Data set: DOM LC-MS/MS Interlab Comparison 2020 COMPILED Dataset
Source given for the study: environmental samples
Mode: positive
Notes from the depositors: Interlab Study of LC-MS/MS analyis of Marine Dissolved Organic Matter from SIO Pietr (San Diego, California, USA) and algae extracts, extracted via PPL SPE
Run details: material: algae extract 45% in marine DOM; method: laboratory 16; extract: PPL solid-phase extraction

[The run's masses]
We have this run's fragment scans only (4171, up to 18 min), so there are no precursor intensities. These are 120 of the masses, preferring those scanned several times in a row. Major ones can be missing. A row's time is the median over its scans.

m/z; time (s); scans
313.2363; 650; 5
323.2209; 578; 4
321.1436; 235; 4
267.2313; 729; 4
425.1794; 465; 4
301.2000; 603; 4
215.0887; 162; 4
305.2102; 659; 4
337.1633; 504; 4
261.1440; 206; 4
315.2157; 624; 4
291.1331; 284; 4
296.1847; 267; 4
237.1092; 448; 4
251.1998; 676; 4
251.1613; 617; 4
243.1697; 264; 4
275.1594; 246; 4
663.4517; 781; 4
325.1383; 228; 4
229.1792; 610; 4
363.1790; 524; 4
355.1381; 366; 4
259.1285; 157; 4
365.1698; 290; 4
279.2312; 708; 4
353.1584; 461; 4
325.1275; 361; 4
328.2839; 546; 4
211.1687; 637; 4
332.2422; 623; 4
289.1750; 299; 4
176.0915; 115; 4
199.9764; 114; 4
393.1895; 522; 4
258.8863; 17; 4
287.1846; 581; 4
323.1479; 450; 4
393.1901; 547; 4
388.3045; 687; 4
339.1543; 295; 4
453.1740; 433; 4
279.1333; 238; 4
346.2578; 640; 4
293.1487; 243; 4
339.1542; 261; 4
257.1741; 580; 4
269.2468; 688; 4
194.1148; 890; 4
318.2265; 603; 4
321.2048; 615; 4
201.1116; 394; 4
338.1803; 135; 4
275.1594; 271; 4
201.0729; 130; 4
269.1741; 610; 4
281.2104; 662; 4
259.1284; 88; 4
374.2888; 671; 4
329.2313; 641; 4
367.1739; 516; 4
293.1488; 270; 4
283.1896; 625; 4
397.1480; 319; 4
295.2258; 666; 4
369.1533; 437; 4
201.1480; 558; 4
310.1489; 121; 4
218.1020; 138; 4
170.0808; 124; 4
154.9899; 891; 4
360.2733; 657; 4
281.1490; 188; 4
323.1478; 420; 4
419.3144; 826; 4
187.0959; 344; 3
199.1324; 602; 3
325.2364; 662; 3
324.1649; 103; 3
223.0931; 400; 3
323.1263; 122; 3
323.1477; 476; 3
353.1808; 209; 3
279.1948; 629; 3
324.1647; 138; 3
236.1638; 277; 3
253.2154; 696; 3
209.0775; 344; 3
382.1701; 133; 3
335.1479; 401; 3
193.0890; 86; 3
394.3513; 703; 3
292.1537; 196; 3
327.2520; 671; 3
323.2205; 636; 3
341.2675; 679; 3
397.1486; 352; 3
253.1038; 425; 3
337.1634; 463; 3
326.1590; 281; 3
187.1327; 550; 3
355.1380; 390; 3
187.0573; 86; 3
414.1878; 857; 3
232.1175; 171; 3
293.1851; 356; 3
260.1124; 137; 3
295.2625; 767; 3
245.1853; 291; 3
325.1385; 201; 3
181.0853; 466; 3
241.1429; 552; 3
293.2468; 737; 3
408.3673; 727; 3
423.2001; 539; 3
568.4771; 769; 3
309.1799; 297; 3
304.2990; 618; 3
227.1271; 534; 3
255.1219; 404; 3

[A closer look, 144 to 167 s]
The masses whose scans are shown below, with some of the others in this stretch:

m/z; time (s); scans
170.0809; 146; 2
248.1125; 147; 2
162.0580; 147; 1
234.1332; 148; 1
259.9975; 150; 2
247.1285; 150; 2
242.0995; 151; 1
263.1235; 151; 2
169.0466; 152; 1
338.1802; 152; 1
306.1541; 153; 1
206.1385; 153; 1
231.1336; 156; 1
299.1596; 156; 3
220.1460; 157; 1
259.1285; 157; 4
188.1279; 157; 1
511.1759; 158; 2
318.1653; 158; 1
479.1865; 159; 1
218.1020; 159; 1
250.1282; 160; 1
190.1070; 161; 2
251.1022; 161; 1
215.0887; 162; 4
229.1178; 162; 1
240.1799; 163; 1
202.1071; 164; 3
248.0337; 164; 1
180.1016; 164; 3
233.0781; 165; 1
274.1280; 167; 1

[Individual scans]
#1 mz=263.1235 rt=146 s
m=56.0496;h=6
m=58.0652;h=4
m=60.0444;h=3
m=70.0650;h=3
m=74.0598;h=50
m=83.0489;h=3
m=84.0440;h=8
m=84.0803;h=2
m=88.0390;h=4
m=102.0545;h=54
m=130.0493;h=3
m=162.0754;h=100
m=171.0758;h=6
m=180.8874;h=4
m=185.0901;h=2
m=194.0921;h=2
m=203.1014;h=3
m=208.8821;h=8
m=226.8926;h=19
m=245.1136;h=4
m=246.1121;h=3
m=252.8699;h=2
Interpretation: Ion C10H19N2O6+, likely [M+H]+ of C10H18N2O6; structure open. (p = 0.98). Likely class: Carboxylic acids and derivatives.
Fragment ions: 56.0496: C3H6N+; 58.0652: C3H8N+; 74.0598: C3H8NO+; 84.0440: C4H6NO+; 88.0390: C3H6NO2+; 102.0545: C4H8NO2+; 162.0754: C6H12NO4+; 171.0758: C7H11N2O3+ (C3H8O3 lost)

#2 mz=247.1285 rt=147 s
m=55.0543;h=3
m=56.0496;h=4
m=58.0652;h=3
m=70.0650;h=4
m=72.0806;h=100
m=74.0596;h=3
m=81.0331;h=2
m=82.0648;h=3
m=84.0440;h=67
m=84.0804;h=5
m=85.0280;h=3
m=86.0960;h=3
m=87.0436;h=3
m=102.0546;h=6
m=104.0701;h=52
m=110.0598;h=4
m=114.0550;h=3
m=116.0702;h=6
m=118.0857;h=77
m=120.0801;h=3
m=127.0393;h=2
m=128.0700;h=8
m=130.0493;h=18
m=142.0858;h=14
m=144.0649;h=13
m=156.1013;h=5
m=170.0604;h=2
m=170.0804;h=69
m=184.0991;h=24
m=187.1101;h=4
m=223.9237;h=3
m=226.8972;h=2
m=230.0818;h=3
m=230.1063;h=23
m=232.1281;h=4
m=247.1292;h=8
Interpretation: Ion C10H19N2O5+, likely [M+H]+ of C10H18N2O5; structure open. (p = 0.87). Likely class: Carboxylic acids and derivatives.
Fragment ions: 72.0806: C4H10N+; 84.0440: C4H6NO+; 84.0804: C5H10N+; 102.0546: C4H8NO2+; 104.0701: C4H10NO2+; 110.0598: C6H8NO+; 116.0702: C5H10NO2+; 118.0857: C5H12NO2+; 128.0700: C6H10NO2+; 130.0493: C5H8NO3+; 142.0858: C7H12NO2+; 144.0649: C6H10NO3+; 156.1013: C8H14NO2+ (C2H5NO3 lost); 170.0804: C8H12NO3+ (C2H7NO2 lost); 247.1292: precursor

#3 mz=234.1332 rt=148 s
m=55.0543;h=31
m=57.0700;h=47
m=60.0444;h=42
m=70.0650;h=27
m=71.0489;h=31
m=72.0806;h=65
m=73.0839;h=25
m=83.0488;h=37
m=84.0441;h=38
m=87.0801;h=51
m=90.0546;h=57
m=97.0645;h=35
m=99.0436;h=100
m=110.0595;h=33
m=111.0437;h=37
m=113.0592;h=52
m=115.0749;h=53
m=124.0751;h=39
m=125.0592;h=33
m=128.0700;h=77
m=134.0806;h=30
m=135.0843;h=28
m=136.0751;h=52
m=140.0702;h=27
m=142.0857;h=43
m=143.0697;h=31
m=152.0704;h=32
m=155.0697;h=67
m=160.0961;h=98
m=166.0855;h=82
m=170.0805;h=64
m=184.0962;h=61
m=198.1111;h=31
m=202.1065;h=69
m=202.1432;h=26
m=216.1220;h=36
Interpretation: Ion formula C10H20NO5+; adduct and structure open. (p = 0.99).
Fragment ions: 55.0543: C4H7+; 57.0700: C4H9+; 60.0444: C2H6NO+; 70.0650: C4H8N+; 71.0489: C4H7O+; 72.0806: C4H10N+; 83.0488: C5H7O+; 84.0441: C4H6NO+; 87.0801: C5H11O+; 90.0546: C3H8NO2+; 97.0645: C6H9O+; 99.0436: C5H7O2+; 110.0595: C6H8NO+; 111.0437: C6H7O2+; 113.0592: C6H9O2+; 115.0749: C6H11O2+; 124.0751: C7H10NO+; 125.0592: C7H9O2+; 128.0700: C6H10NO2+; 134.0806: C5H12NO3+; 136.0751: C8H10NO+; 140.0702: C7H10NO2+; 142.0857: C7H12NO2+ (C3H8O3 lost); 143.0697: C7H11O3+ (C3H9NO2 lost); 152.0704: C8H10NO2+; 155.0697: C8H11O3+; 160.0961: C7H14NO3+ (C3H6O2 lost); 166.0855: C9H12NO2+; 170.0805: C8H12NO3+; 184.0962: C9H14NO3+; 198.1111: C10H16NO3+ (2 H2O lost); 202.1065: C9H16NO4+ (CH4O lost); 216.1220: C10H18NO4+ (H2O lost)

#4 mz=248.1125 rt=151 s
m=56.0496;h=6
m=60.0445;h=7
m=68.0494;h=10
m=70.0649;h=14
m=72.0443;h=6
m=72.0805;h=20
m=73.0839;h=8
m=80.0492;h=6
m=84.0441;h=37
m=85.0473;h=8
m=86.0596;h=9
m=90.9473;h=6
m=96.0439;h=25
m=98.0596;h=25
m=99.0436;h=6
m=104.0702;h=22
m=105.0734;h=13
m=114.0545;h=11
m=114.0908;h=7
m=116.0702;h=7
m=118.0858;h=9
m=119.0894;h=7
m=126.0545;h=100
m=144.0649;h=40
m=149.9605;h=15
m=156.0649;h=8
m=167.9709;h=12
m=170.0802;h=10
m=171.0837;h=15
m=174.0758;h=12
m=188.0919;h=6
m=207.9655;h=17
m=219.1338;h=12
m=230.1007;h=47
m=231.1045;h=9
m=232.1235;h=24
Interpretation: Ion formula C10H18NO6+; adduct and structure open. (p = 1.00).
Fragment ions: 56.0496: C3H6N+; 60.0445: C2H6NO+; 68.0494: C4H6N+; 70.0649: C4H8N+; 72.0443: C3H6NO+; 72.0805: C4H10N+; 80.0492: C5H6N+; 84.0441: C4H6NO+; 86.0596: C4H8NO+; 96.0439: C5H6NO+; 98.0596: C5H8NO+; 99.0436: C5H7O2+; 104.0702: C4H10NO2+; 114.0545: C5H8NO2+; 114.0908: C6H12NO+; 116.0702: C5H10NO2+; 118.0858: C5H12NO2+; 126.0545: C6H8NO2+; 144.0649: C6H10NO3+; 156.0649: C7H10NO3+ (C3H8O3 lost); 170.0802: C8H12NO3+ (C2H6O3 lost); 174.0758: C7H12NO4+ (C3H6O2 lost); 188.0919: C8H14NO4+ (C2H4O2 lost); 230.1007: C10H16NO5+ (H2O lost)

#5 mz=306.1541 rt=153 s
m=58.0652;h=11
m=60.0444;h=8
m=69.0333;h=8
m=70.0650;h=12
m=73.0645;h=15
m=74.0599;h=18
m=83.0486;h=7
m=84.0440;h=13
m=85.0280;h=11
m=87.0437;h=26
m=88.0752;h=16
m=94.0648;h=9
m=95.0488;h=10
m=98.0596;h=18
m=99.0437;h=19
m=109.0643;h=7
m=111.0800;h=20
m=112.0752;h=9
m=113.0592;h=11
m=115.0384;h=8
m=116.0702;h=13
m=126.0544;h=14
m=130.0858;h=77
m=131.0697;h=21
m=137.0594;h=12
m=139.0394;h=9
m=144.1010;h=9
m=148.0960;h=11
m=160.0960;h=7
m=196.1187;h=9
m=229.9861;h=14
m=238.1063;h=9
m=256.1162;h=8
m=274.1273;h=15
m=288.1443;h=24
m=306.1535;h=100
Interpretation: Ion formula C13H24NO7+; adduct and structure open. (p = 0.98).
Fragment ions: 58.0652: C3H8N+; 60.0444: C2H6NO+; 69.0333: C4H5O+; 70.0650: C4H8N+; 73.0645: C4H9O+; 74.0599: C3H8NO+; 83.0486: C5H7O+; 84.0440: C4H6NO+; 85.0280: C4H5O2+; 87.0437: C4H7O2+; 88.0752: C4H10NO+; 94.0648: C6H8N+; 95.0488: C6H7O+; 98.0596: C5H8NO+; 99.0437: C5H7O2+; 109.0643: C7H9O+; 111.0800: C7H11O+; 112.0752: C6H10NO+; 113.0592: C6H9O2+; 115.0384: C5H7O3+; 116.0702: C5H10NO2+; 126.0544: C6H8NO2+; 130.0858: C6H12NO2+; 131.0697: C6H11O3+; 137.0594: C8H9O2+; 139.0394: C7H7O3+; 144.1010: C7H14NO2+; 148.0960: C6H14NO3+; 160.0960: C7H14NO3+; 238.1063: C12H16NO4+; 256.1162: C12H18NO5+; 274.1273: C12H20NO6+ (CH4O lost); 306.1535: precursor

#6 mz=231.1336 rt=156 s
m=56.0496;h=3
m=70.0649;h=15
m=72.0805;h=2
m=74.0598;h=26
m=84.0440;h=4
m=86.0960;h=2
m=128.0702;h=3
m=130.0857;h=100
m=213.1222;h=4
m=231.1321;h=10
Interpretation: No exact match. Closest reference: H-thr-pro-oh, CC(O)C(N)C(=O)N1CCCC1C(=O)O ([M+H]+ 217.1183), shifted by +14.0157 (+CH2). 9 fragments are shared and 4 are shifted. Likely C10H18N2O4, observed as [M+H]+. Suggests one more CH2 (methylated form or homolog). Treat the relationship as a lead only.
Fragment ions: 56.0496: C3H6N+; 70.0649: C4H8N+; 72.0805: C4H10N+; 74.0598: C3H8NO+; 84.0440: C4H6NO+; 86.0960: C5H12N+; 128.0702: C6H10NO2+; 130.0857: C6H12NO2+; 213.1222: C10H17N2O3+ (H2O lost); 231.1321: precursor

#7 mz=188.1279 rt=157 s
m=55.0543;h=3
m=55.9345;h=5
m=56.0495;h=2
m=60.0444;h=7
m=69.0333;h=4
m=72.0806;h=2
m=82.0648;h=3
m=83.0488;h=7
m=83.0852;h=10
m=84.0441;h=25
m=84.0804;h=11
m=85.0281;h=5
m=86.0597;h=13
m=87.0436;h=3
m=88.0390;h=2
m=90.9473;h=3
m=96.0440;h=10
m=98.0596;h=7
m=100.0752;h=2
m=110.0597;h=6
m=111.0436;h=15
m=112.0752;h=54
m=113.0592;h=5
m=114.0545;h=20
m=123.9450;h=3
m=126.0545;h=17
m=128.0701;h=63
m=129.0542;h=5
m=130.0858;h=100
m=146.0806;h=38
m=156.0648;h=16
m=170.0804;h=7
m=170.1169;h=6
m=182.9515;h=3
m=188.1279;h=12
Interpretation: Ion C9H18NO3+, likely [M+H]+ of C9H17NO3; structure open. (p = 0.81).
Possible structures for C9H17NO3 [M+H]+ (probability): CC(=O)CC(C)NCCCC(=O)O, p=0.36; CC(=O)CC(C)NC(C)(C)C(=O)O, p=0.11; something else, p=0.53
Fragment ions: 60.0444: C2H6NO+; 83.0488: C5H7O+; 83.0852: C6H11+; 84.0441: C4H6NO+; 84.0804: C5H10N+; 85.0281: C4H5O2+; 86.0597: C4H8NO+; 96.0440: C5H6NO+; 98.0596: C5H8NO+ (C4H10O2 lost); 110.0597: C6H8NO+; 111.0436: C6H7O2+; 112.0752: C6H10NO+ (C3H8O2 lost); 113.0592: C6H9O2+ (C3H9NO lost); 114.0545: C5H8NO2+ (C4H10O lost); 126.0545: C6H8NO2+; 128.0701: C6H10NO2+ (C3H8O lost); 129.0542: C6H9O3+ (C3H9N lost); 130.0858: C6H12NO2+ (C3H6O lost); 146.0806: C6H12NO3+ (C3H6 lost); 170.1169: C9H16NO2+ (H2O lost); 188.1279: precursor

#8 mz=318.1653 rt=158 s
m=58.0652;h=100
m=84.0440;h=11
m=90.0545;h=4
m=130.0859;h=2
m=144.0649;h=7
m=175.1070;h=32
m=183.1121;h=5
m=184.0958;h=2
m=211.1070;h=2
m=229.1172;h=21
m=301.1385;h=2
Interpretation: Ion C13H24N3O6+, likely [M+H]+ of C13H23N3O6; structure open. (p = 0.98).
Fragment ions: 58.0652: C3H8N+; 84.0440: C4H6NO+; 144.0649: C6H10NO3+; 175.1070: C7H15N2O3+; 183.1121: C9H15N2O2+; 229.1172: C10H17N2O4+ (C3H7NO2 lost)

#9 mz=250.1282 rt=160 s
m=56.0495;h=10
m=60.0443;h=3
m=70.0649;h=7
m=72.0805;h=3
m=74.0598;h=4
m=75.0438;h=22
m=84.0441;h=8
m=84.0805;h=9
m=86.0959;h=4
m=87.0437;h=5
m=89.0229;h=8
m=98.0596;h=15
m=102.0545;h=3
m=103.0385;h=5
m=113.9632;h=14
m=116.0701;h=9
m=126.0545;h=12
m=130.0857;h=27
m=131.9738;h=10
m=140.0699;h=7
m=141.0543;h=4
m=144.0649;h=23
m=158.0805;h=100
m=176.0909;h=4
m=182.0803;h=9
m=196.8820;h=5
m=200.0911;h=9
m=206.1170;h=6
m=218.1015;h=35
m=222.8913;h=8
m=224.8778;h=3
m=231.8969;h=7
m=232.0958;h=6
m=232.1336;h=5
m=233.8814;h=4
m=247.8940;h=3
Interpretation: Ion C10H20NO6+, likely [M+H]+ of C10H19NO6; structure open. (p = 0.86).
Possible structures for C10H19NO6 [M+H]+ (probability): COC1OC(CO)C(O)C(OC)C1NC(C)=O, p=0.10; COC1OC(CO)C(OC)C(O)C1NC(C)=O, p=0.06; something else, p=0.84
Fragment ions: 56.0495: C3H6N+; 70.0649: C4H8N+; 75.0438: C3H7O2+; 84.0441: C4H6NO+; 84.0805: C5H10N+; 86.0959: C5H12N+; 87.0437: C4H7O2+; 89.0229: C3H5O3+; 98.0596: C5H8NO+; 103.0385: C4H7O3+; 116.0701: C5H10NO2+; 126.0545: C6H8NO2+; 130.0857: C6H12NO2+; 140.0699: C7H10NO2+; 141.0543: C7H9O3+; 144.0649: C6H10NO3+; 158.0805: C7H12NO3+ (C3H8O3 lost); 182.0803: C9H12NO3+; 200.0911: C9H14NO4+; 218.1015: C9H16NO5+ (CH4O lost)

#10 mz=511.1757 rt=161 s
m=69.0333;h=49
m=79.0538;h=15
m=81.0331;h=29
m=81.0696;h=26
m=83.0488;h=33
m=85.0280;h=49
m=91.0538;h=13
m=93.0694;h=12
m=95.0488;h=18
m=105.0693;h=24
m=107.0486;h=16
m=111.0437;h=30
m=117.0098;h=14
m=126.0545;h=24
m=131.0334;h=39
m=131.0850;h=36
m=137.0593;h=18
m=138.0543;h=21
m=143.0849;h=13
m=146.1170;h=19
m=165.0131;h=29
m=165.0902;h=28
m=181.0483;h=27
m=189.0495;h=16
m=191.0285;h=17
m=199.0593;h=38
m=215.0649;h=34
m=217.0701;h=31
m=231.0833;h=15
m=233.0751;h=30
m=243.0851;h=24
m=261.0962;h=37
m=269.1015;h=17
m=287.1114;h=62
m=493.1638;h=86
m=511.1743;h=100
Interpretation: Formula only (level 4): ion C19H31N2O14+; adduct uncertain.
Fragment ions: 69.0333: C4H5O+; 79.0538: C6H7+; 81.0331: C5H5O+; 81.0696: C6H9+; 83.0488: C5H7O+; 85.0280: C4H5O2+; 91.0538: C7H7+; 93.0694: C7H9+; 95.0488: C6H7O+; 105.0693: C8H9+; 107.0486: C7H7O+; 111.0437: C6H7O2+; 126.0545: C6H8NO2+; 131.0334: C5H7O4+; 131.0850: C10H11+; 137.0593: C8H9O2+; 138.0543: C7H8NO2+; 143.0849: C11H11+; 146.1170: C7H16NO2+; 165.0131: C3H5N2O6+; 165.0902: C10H13O2+; 181.0483: C9H9O4+; 189.0495: C6H9N2O5+; 191.0285: C5H7N2O6+; 199.0593: C9H11O5+; 215.0649: C8H11N2O5+; 217.0701: C9H13O6+; 233.0751: C8H13N2O6+; 243.0851: C11H15O6+; 261.0962: C11H17O7+; 269.1015: C13H17O6+; 287.1114: C13H19O7+; 493.1638: C19H29N2O13+ (H2O lost); 511.1743: precursor

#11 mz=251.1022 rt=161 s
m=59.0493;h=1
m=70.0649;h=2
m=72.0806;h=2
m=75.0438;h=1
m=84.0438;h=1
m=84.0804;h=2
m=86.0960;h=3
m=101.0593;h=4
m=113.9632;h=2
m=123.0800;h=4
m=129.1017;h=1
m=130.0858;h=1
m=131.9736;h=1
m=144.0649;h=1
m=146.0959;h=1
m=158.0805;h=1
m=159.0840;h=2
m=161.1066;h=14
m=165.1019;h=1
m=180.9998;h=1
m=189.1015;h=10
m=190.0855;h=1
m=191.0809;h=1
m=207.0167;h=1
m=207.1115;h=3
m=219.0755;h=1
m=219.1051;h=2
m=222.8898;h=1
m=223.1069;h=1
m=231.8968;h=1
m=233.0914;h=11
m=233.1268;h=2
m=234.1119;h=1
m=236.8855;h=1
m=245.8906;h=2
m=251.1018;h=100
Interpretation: Ion formula C12H15N2O4+; adduct and structure open. (p = 0.99).
Fragment ions: 59.0493: C3H7O+; 70.0649: C4H8N+; 72.0806: C4H10N+; 75.0438: C3H7O2+; 84.0438: C4H6NO+; 84.0804: C5H10N+; 101.0593: C5H9O2+; 123.0800: C8H11O+; 130.0858: C6H12NO2+; 144.0649: C6H10NO3+; 146.0959: C10H12N+; 158.0805: C7H12NO3+ (C5H3NO lost); 161.1066: C10H13N2+ (C2H2O4 lost); 165.1019: C9H13N2O+ (C3H2O3 lost); 189.1015: C11H13N2O+ (CH2O3 lost); 190.0855: C11H12NO2+ (CH3NO2 lost); 191.0809: C10H11N2O2+ (C2H4O2 lost); 207.1115: C11H15N2O2+ (CO2 lost); 219.0755: C11H11N2O3+ (CH4O lost); 223.1069: C11H15N2O3+ (CO lost); 233.0914: C12H13N2O3+ (H2O lost); 251.1018: precursor

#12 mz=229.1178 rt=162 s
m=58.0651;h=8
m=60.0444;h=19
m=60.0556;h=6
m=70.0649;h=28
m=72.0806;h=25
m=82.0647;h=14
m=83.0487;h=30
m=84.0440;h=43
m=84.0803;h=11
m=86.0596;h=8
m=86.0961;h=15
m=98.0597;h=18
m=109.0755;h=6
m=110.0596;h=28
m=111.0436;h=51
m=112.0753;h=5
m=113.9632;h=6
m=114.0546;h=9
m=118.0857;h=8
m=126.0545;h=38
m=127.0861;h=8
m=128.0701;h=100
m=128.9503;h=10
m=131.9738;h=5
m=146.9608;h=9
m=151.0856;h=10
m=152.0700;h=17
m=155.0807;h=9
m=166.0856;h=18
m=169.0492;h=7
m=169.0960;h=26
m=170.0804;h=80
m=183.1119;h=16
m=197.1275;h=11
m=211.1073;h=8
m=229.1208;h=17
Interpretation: Ion formula C10H17N2O4+; adduct and structure open. (p = 1.00).
Possible structures for C10H18N2O5 [M+H-H2O]+ (probability): CC(=O)NC1C(O)OC(C)C(O)C1NC(C)=O, p=0.07; 2,4-diacetamido-2,4,6-trideoxy-altrose, CC(=O)NC1C(C)OC(O)C(NC(C)=O)C1O, p=0.05; something else, p=0.88
Fragment ions: 58.0651: C3H8N+; 60.0444: C2H6NO+; 70.0649: C4H8N+; 72.0806: C4H10N+; 82.0647: C5H8N+; 83.0487: C5H7O+; 84.0440: C4H6NO+; 84.0803: C5H10N+; 86.0596: C4H8NO+; 86.0961: C5H12N+; 98.0597: C5H8NO+; 109.0755: C6H9N2+; 110.0596: C6H8NO+; 111.0436: C6H7O2+; 112.0753: C6H10NO+; 114.0546: C5H8NO2+; 118.0857: C5H12NO2+; 126.0545: C6H8NO2+; 127.0861: C6H11N2O+; 128.0701: C6H10NO2+; 151.0856: C8H11N2O+ (C2H6O3 lost); 152.0700: C8H10NO2+ (C2H7NO2 lost); 155.0807: C7H11N2O2+ (C3H6O2 lost); 166.0856: C9H12NO2+ (CH5NO2 lost); 169.0492: C8H9O4+ (C2H8N2 lost); 169.0960: C8H13N2O2+ (C2H4O2 lost); 170.0804: C8H12NO3+ (C2H5NO lost); 183.1119: C9H15N2O2+ (CH2O2 lost); 211.1073: C10H15N2O3+ (H2O lost)

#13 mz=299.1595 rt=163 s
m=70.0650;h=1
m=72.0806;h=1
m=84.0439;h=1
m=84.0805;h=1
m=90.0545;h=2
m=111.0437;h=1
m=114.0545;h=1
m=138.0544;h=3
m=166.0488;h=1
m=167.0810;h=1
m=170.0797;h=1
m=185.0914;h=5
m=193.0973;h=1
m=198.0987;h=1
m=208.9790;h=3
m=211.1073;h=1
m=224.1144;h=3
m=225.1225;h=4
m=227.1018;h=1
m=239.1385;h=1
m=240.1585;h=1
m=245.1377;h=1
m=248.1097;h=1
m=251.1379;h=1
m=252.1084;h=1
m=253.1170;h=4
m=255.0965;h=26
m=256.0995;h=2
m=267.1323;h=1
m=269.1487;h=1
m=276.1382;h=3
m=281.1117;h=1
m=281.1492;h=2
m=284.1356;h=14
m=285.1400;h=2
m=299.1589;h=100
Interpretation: Ion C14H23N2O5+, likely [M+H]+ of C14H22N2O5; structure open. (p = 0.96).
Fragment ions: 70.0650: C4H8N+; 72.0806: C4H10N+; 84.0805: C5H10N+; 90.0545: C3H8NO2+; 138.0544: C7H8NO2+; 185.0914: C8H13N2O3+; 193.0973: C10H13N2O2+; 224.1144: C11H16N2O3+•; 225.1225: C11H17N2O3+ (C3H6O2 lost); 245.1377: C12H21O5+ (C2H2N2 lost); 251.1379: C13H19N2O3+ (CH4O2 lost); 253.1170: C12H17N2O4+ (C2H6O lost); 255.0965: C11H15N2O5+ (C3H8 lost); 269.1487: C13H21N2O4+ (CH2O lost); 281.1492: C14H21N2O4+ (H2O lost); 284.1356: C13H20N2O5+•; 299.1589: precursor

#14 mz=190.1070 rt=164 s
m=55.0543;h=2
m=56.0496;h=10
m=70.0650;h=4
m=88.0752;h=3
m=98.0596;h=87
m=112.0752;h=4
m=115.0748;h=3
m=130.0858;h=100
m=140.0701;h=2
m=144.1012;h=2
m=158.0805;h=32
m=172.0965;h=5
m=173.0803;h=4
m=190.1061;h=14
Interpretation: Ion formula C8H16NO4+; adduct and structure open. (p = 0.99). Likely class: Carboxylic acids and derivatives.
Fragment ions: 56.0496: C3H6N+; 98.0596: C5H8NO+ (C3H8O3 lost); 130.0858: C6H12NO2+ (C2H4O2 lost); 158.0805: C7H12NO3+ (CH4O lost); 172.0965: C8H14NO3+ (H2O lost); 190.1061: precursor

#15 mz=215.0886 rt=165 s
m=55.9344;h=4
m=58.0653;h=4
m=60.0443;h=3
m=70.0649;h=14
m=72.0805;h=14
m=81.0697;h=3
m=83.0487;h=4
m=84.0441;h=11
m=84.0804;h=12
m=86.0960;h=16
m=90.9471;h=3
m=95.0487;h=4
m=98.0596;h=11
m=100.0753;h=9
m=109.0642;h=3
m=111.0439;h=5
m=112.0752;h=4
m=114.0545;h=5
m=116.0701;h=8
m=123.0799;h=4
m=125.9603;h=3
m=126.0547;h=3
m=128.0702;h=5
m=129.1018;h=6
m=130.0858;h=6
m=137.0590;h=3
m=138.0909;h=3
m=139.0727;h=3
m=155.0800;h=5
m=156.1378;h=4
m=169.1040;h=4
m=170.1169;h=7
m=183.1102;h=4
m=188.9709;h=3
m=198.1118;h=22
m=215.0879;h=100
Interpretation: By mass alone: 138.0909 C8H12NO+, 112.0752 C6H10NO+, 98.0596 C5H8NO+, 84.0804 C5H10N+, 84.0441 C4H6NO+, 72.0805 C4H10N+, 70.0649 C4H8N+, 60.0443 C2H6NO+, 58.0653 C3H8N+. Formula: undetermined. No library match.

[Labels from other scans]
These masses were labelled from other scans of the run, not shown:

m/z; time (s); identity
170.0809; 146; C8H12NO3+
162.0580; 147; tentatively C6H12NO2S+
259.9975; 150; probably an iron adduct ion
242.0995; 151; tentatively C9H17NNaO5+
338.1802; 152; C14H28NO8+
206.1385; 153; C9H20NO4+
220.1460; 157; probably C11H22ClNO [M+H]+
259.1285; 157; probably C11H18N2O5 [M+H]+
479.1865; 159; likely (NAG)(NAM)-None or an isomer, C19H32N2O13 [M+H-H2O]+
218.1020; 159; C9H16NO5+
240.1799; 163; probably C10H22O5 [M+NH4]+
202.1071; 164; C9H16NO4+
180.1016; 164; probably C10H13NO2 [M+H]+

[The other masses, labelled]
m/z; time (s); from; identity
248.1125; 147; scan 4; C10H18NO6+
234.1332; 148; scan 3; C10H20NO5+
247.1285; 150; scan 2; probably C10H18N2O5 [M+H]+
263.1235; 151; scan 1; probably C10H18N2O6 [M+H]+
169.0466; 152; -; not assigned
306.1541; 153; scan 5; C13H24NO7+
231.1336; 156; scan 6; probably C10H18N2O4 [M+H]+
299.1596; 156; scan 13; probably C14H22N2O5 [M+H]+
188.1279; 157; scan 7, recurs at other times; probably C9H17NO3 [M+H]+ (perhaps background, or a peak's tail)
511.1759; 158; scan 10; C19H31N2O14+
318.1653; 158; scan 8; probably C13H23N3O6 [M+H]+
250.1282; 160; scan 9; probably C10H19NO6 [M+H]+
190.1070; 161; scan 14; C8H16NO4+
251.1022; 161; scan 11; C12H15N2O4+
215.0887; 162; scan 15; not assigned
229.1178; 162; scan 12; C10H17N2O4+
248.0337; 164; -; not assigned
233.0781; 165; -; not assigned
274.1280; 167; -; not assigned